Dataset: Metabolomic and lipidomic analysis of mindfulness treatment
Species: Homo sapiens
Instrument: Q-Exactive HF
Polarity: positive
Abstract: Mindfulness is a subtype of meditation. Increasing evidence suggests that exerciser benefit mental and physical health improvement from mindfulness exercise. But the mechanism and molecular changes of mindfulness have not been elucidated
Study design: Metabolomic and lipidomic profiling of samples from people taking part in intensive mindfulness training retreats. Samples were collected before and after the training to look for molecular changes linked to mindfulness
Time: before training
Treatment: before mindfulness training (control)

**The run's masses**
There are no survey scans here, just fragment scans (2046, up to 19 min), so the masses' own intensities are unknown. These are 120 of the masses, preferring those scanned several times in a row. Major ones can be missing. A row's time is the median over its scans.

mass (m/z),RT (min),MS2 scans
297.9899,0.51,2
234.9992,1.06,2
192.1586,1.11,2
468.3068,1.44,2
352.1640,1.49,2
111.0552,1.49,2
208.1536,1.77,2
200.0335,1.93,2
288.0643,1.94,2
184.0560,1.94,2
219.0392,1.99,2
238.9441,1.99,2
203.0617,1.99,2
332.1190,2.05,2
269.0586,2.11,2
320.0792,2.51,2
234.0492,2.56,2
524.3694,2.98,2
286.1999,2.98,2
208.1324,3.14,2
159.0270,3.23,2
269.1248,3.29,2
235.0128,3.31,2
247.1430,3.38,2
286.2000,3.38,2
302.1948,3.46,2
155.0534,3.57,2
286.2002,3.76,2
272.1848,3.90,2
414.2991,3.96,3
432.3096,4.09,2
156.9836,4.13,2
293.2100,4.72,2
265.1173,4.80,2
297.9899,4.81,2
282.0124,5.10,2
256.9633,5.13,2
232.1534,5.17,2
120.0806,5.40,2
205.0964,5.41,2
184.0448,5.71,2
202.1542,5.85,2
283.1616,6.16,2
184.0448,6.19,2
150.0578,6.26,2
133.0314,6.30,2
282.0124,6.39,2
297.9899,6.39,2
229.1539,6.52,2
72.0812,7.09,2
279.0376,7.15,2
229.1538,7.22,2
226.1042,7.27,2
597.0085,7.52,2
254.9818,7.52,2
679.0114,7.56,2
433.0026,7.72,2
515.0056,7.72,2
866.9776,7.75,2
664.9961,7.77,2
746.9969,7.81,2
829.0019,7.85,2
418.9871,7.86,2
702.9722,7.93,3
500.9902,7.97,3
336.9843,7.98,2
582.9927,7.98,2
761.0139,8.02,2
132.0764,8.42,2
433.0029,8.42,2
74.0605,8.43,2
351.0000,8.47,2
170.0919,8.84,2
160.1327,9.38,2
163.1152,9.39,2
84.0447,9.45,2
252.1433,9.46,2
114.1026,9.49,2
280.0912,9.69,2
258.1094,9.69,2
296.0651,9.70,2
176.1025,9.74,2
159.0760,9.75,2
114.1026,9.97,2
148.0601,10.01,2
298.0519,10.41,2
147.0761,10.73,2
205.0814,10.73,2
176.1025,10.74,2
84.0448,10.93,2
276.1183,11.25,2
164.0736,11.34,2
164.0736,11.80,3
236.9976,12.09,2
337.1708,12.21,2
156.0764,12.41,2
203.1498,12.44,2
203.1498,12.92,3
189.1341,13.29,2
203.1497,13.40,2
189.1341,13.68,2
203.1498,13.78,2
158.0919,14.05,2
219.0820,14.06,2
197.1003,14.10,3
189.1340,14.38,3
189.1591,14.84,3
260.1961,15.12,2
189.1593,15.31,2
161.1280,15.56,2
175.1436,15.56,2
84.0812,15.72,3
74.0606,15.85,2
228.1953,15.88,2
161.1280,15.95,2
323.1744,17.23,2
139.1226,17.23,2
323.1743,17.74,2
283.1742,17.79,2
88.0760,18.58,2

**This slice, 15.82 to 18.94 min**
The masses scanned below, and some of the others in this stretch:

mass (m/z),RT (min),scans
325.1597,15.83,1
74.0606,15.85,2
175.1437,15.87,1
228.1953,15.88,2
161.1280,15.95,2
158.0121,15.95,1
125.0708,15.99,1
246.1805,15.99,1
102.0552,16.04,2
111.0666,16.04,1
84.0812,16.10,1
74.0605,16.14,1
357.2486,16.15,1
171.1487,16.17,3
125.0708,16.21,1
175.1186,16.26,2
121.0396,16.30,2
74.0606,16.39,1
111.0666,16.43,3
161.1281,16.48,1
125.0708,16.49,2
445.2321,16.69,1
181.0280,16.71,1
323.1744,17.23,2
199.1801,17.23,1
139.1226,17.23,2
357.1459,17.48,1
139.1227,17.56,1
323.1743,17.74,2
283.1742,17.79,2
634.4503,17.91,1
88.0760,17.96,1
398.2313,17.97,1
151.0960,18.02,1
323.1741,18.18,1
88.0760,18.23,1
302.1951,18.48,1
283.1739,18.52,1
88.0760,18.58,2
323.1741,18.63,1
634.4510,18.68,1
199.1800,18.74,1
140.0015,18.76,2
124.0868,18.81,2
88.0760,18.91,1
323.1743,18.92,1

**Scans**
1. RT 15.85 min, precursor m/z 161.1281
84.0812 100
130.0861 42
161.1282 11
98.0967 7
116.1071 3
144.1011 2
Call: Neutral formula C7H16N2O2 ([M+H]+); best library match N-Methyllysine, SMILES CNCCCCC(N)C(=O)O. A positional isomer or stereoisomer could give the same spectrum.
Assigned peaks: 161.1282: C7H17N2O2+ (precursor); 144.1011: C7H14NO2+ (NH3 lost); 130.0861: C6H12NO2+ (CH5N lost); 116.1071: C6H14NO+ (CH3NO lost); 98.0967: C6H12N+ (CH5NO2 lost); 84.0812: C5H10N+ (C2H7NO2 lost)

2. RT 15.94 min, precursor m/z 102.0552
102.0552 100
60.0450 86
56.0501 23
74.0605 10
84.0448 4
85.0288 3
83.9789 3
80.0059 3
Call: Ion formula C4H8NO2+; adduct and structure open. Confidence 1.00.
Assigned peaks: 102.0552: C4H8NO2+ (precursor); 84.0448: C4H6NO+ (H2O lost); 74.0605: C3H8NO+ (CO lost); 60.0450: C2H6NO+ (C2H2O lost); 56.0501: C3H6N+ (CH2O2 lost)

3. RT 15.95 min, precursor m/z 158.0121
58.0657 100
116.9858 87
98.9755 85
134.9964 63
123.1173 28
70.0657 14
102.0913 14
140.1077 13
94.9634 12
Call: Unknown.

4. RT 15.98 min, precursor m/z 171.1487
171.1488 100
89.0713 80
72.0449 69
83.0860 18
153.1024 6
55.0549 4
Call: Ion C9H19N2O+, likely [M+H]+ of C9H18N2O; structure open. Confidence 0.90.
Assigned peaks: 171.1488: C9H19N2O+ (precursor); 89.0713: C3H9N2O+ (C6H10 lost); 83.0860: C6H11+ (C3H8N2O lost); 72.0449: C3H6NO+ (C6H13N lost); 55.0549: C4H7+
Chance of each structure for C9H18N2O [M+H]+: 3-Cyclohexyl-1,1-dimethylurea, CN(C)C(=O)NC1CCCCC1, p=0.28; something else, p=0.72

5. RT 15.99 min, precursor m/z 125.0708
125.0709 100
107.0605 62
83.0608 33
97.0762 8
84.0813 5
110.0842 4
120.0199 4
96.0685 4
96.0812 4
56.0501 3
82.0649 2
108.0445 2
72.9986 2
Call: Ion C6H9N2O+, likely [M+H]+ of C6H8N2O; structure open. Confidence 0.85.
Assigned peaks: 125.0709: C6H9N2O+ (precursor); 107.0605: C6H7N2+ (H2O lost); 97.0762: C5H9N2+ (CO lost); 83.0608: C4H7N2+ (C2H2O lost); 56.0501: C3H6N+ (C3H3NO lost)

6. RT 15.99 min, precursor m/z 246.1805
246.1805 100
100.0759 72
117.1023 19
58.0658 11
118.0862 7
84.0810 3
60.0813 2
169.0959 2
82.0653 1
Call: Ion C11H24N3O3+, likely [M]+ of C11H24N3O3; structure open. Confidence 0.71.
Assigned peaks: 246.1805: C11H24N3O3+ (precursor); 118.0862: C5H12NO2+; 117.1023: C5H13N2O+; 100.0759: C5H10NO+; 58.0658: C3H8N+
Chance of each structure for C11H24N3O3 [M]+: C[N+](C)(C)CC(=O)NCCCCC(N)C(=O)O, p=0.22; C[N+](C)(C)CC(=O)NC(CCCCN)C(=O)O (in silico), p=0.12; something else, p=0.66

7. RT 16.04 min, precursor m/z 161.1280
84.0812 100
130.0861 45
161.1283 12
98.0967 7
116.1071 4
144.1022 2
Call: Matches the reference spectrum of N-Methyllysine. Formula C7H16N2O2, ion [M+H]+, structure CNCCCCC(N)C(=O)O. Stereochemistry is not determined.
Assigned peaks: 161.1283: C7H17N2O2+ (precursor); 144.1022: C7H14NO2+ (NH3 lost); 130.0861: C6H12NO2+ (CH5N lost); 116.1071: C6H14NO+ (CH3NO lost); 98.0967: C6H12N+ (CH5NO2 lost); 84.0812: C5H10N+ (C2H7NO2 lost)

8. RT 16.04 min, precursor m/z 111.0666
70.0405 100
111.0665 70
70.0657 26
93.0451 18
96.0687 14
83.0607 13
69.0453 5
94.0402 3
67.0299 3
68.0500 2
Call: Ion formula C4H7N4+; adduct and structure open. Confidence 0.99.
Assigned peaks: 111.0665: C4H7N4+ (precursor); 69.0453: C3H5N2+ (CH2N2 lost)

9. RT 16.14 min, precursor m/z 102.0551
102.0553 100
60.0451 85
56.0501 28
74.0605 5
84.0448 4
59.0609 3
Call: Ion formula C4H8NO2+; adduct and structure open. Confidence 0.92.
Assigned peaks: 102.0553: C4H8NO2+ (precursor); 84.0448: C4H6NO+ (H2O lost); 74.0605: C3H8NO+ (CO lost); 60.0451: C2H6NO+ (C2H2O lost); 56.0501: C3H6N+ (CH2O2 lost)

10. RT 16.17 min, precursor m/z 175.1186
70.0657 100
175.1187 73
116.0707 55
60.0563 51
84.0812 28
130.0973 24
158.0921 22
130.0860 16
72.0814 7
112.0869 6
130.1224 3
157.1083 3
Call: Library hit: Arginine; C6H14N4O2; [M+H]+; N=C(N)NCCCC(N)C(=O)O.
Assigned peaks: 175.1187: C6H15N4O2+ (precursor); 158.0921: C6H12N3O2+ (NH3 lost); 157.1083: C6H13N4O+ (H2O lost); 130.0973: C5H12N3O+ (CH3NO lost); 116.0707: C5H10NO2+ from *CCCC(N)C(=O)O; 112.0869: C5H10N3+ (CH5NO2 lost); 72.0814: C4H10N+; 70.0657: C4H8N+

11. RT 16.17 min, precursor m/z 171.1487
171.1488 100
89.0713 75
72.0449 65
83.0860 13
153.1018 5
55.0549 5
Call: Ion C9H19N2O+, likely [M+H]+ of C9H18N2O; structure open. Confidence 0.90.
Assigned peaks: 171.1488: C9H19N2O+ (precursor); 89.0713: C3H9N2O+ (C6H10 lost); 83.0860: C6H11+ (C3H8N2O lost); 72.0449: C3H6NO+ (C6H13N lost); 55.0549: C4H7+
Chance of each structure for C9H18N2O [M+H]+: 3-Cyclohexyl-1,1-dimethylurea, CN(C)C(=O)NC1CCCCC1, p=0.28; something else, p=0.72

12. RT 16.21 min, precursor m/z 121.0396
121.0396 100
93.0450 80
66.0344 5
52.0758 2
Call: Ion C6H5N2O+, likely [M+H]+ of C6H4N2O; structure open. Confidence 0.90.
Assigned peaks: 121.0396: C6H5N2O+ (precursor); 93.0450: C5H5N2+ (CO lost); 66.0344: C4H4N+ (C2HNO lost)
Chance of each structure for C6H4N2O [M+H]+: pyrrolo[1,2-b]pyrazol-4-one, O=C1C=Cn2nccc21, p=0.11; something else, p=0.89

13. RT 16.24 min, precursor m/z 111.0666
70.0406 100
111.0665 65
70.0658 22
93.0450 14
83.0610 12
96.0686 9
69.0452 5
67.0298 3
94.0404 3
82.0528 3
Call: Ion formula C4H7N4+; adduct and structure open. Confidence 0.99.
Assigned peaks: 111.0665: C4H7N4+ (precursor); 69.0452: C3H5N2+ (CH2N2 lost)

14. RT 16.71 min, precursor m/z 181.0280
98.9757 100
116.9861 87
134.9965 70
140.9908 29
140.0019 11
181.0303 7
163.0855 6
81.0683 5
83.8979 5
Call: Probably not a sample metabolite as such: calcium adduct ion, CaC6H9N2O2+. Confidence 0.89.

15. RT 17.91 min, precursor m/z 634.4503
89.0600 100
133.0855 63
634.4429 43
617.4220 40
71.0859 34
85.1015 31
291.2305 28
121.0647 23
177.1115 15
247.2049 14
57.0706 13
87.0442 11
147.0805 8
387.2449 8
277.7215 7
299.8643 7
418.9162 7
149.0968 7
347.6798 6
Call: Tentatively Nonoxynol-9, CCCCCCCCCc1ccc(OCCOCCOCCOCCOCCOCCOCCOCCOCCO)cc1 (C33H60O10, [M+NH4]+). Confidence 0.53.
Assigned peaks: 247.2049: C17H27O+; 177.1115: C8H17O4+; 149.0968: C10H13O+; 147.0805: C10H11O+; 133.0855: C6H13O3+; 121.0647: C8H9O+; 89.0600: C4H9O2+; 87.0442: C4H7O2+; 85.1015: C6H13+; 71.0859: C5H11+; 57.0706: C4H9+
Chance of each structure for C33H60O10 [M+NH4]+: Nonoxynol-9, CCCCCCCCCc1ccc(OCCOCCOCCOCCOCCOCCOCCOCCOCCO)cc1, p=0.53; CCCCCCC(C)(C)c1ccc(OCCOCCOCCOCCOCCOCCOCCOCCOCCO)cc1, p=0.08; CCC(C)CC(C)(CC)c1ccc(OCCOCCOCCOCCOCCOCCOCCOCCOCCO)cc1, p=0.06; CCC(C)CCC(CC)c1ccc(OCCOCCOCCOCCOCCOCCOCCOCCOCCO)cc1, p=0.06; something else, p=0.27

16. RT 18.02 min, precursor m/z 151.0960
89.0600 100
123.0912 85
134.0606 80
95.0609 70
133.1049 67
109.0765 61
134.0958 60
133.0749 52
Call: Ion C6H15O4+, likely [M+H]+ of C6H14O4; structure open.

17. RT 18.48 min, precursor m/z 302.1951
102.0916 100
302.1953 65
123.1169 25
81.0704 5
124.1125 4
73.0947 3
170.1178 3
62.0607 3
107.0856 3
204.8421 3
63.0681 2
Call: Tentatively CC1(C)CC(OC(=O)CCC(=O)O)CC(C)(C)N1CCO or a related isomer (C15H27NO5, [M+H]+). Confidence 0.52.
Assigned peaks: 302.1953: C15H28NO5+ (precursor); 123.1169: C9H15+; 102.0916: C5H12NO+; 81.0704: C6H9+
Chance of each structure for C15H27NO5 [M+H]+: CC1(C)CC(OC(=O)CCC(=O)O)CC(C)(C)N1CCO, p=0.38; CC1(C)CC(O)CC(C)(C)N1CCOC(=O)CCC(=O)O, p=0.05; CCON1C(C)(C)CC(OC(=O)CCC(=O)O)CC1(C)C, p=0.04; CC(O)N1C(C)(C)CC(OC(=O)CCC(=O)O)CC1(C)C, p=0.03; something else, p=0.50

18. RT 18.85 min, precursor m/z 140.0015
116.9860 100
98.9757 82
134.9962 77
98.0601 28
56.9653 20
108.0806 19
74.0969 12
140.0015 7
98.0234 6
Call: Likely inorganic or metal-containing ion. Confidence 0.80.

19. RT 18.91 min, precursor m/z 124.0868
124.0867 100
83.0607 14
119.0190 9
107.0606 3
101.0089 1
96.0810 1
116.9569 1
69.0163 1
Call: Ion formula C6H10N3+; adduct and structure open. A better scan would help confirm this. Confidence 0.97.
Assigned peaks: 124.0867: C6H10N3+ (precursor); 107.0606: C6H7N2+ (NH3 lost); 83.0607: C4H7N2+ (C2H3N lost)

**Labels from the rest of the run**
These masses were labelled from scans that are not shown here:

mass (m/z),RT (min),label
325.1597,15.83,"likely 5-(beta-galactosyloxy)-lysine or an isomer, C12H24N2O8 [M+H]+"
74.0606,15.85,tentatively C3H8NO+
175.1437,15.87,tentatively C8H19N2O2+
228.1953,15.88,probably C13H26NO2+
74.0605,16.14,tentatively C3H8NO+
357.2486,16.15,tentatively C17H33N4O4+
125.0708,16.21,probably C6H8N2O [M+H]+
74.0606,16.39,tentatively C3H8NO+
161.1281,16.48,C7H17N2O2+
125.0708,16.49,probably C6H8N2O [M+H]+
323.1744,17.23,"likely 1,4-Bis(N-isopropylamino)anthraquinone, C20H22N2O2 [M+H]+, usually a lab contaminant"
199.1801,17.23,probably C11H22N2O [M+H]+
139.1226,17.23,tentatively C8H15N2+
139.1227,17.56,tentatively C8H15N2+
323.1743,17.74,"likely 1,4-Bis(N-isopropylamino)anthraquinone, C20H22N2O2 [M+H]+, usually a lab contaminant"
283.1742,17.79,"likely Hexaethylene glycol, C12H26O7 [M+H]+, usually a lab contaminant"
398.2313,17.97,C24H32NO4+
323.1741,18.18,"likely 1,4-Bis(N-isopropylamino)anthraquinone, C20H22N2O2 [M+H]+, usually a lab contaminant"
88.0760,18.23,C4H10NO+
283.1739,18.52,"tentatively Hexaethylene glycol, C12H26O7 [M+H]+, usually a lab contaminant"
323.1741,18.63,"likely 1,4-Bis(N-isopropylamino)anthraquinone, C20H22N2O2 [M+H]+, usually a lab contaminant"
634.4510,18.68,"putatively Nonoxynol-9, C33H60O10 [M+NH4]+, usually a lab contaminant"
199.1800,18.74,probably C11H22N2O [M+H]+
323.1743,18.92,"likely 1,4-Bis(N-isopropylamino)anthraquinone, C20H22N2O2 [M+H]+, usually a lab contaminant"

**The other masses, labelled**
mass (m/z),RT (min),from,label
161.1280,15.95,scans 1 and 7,"putatively N-Methyllysine, C7H16N2O2 [M+H]+"
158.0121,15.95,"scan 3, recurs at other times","unknown (perhaps background, or a peak's tail)"
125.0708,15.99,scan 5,probably C6H8N2O [M+H]+
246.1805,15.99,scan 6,probably C11H24N3O3 [M]+
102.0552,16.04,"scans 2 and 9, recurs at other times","C4H8NO2+ (perhaps background, or a peak's tail)"
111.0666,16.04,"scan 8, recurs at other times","C4H7N4+ (perhaps background, or a peak's tail)"
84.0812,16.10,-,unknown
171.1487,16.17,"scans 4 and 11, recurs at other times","probably C9H18N2O [M+H]+ (perhaps background, or a peak's tail)"
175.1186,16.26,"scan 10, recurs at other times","putatively Arginine, C6H14N4O2 [M+H]+ (perhaps background, or a peak's tail)"
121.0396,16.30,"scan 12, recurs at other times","probably C6H4N2O [M+H]+ (perhaps background, or a peak's tail)"
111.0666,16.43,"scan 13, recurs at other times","C4H7N4+ (perhaps background, or a peak's tail)"
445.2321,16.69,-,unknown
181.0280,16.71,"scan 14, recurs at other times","probably a calcium adduct ion (perhaps background, or a peak's tail)"
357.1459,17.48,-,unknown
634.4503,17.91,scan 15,"tentatively Nonoxynol-9, C33H60O10 [M+NH4]+, usually a lab contaminant"
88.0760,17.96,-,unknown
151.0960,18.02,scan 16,probably C6H14O4 [M+H]+
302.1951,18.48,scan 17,"tentatively CC1(C)CC(OC(=O)CCC(=O)O)CC(C)(C)N1CCO or an isomer, C15H27NO5 [M+H]+, usually a lab contaminant"
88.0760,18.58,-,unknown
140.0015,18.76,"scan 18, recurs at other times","probably an inorganic or metal-containing ion (perhaps background, or a peak's tail)"
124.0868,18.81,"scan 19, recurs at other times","probably C6H10N3+ (perhaps background, or a peak's tail)"
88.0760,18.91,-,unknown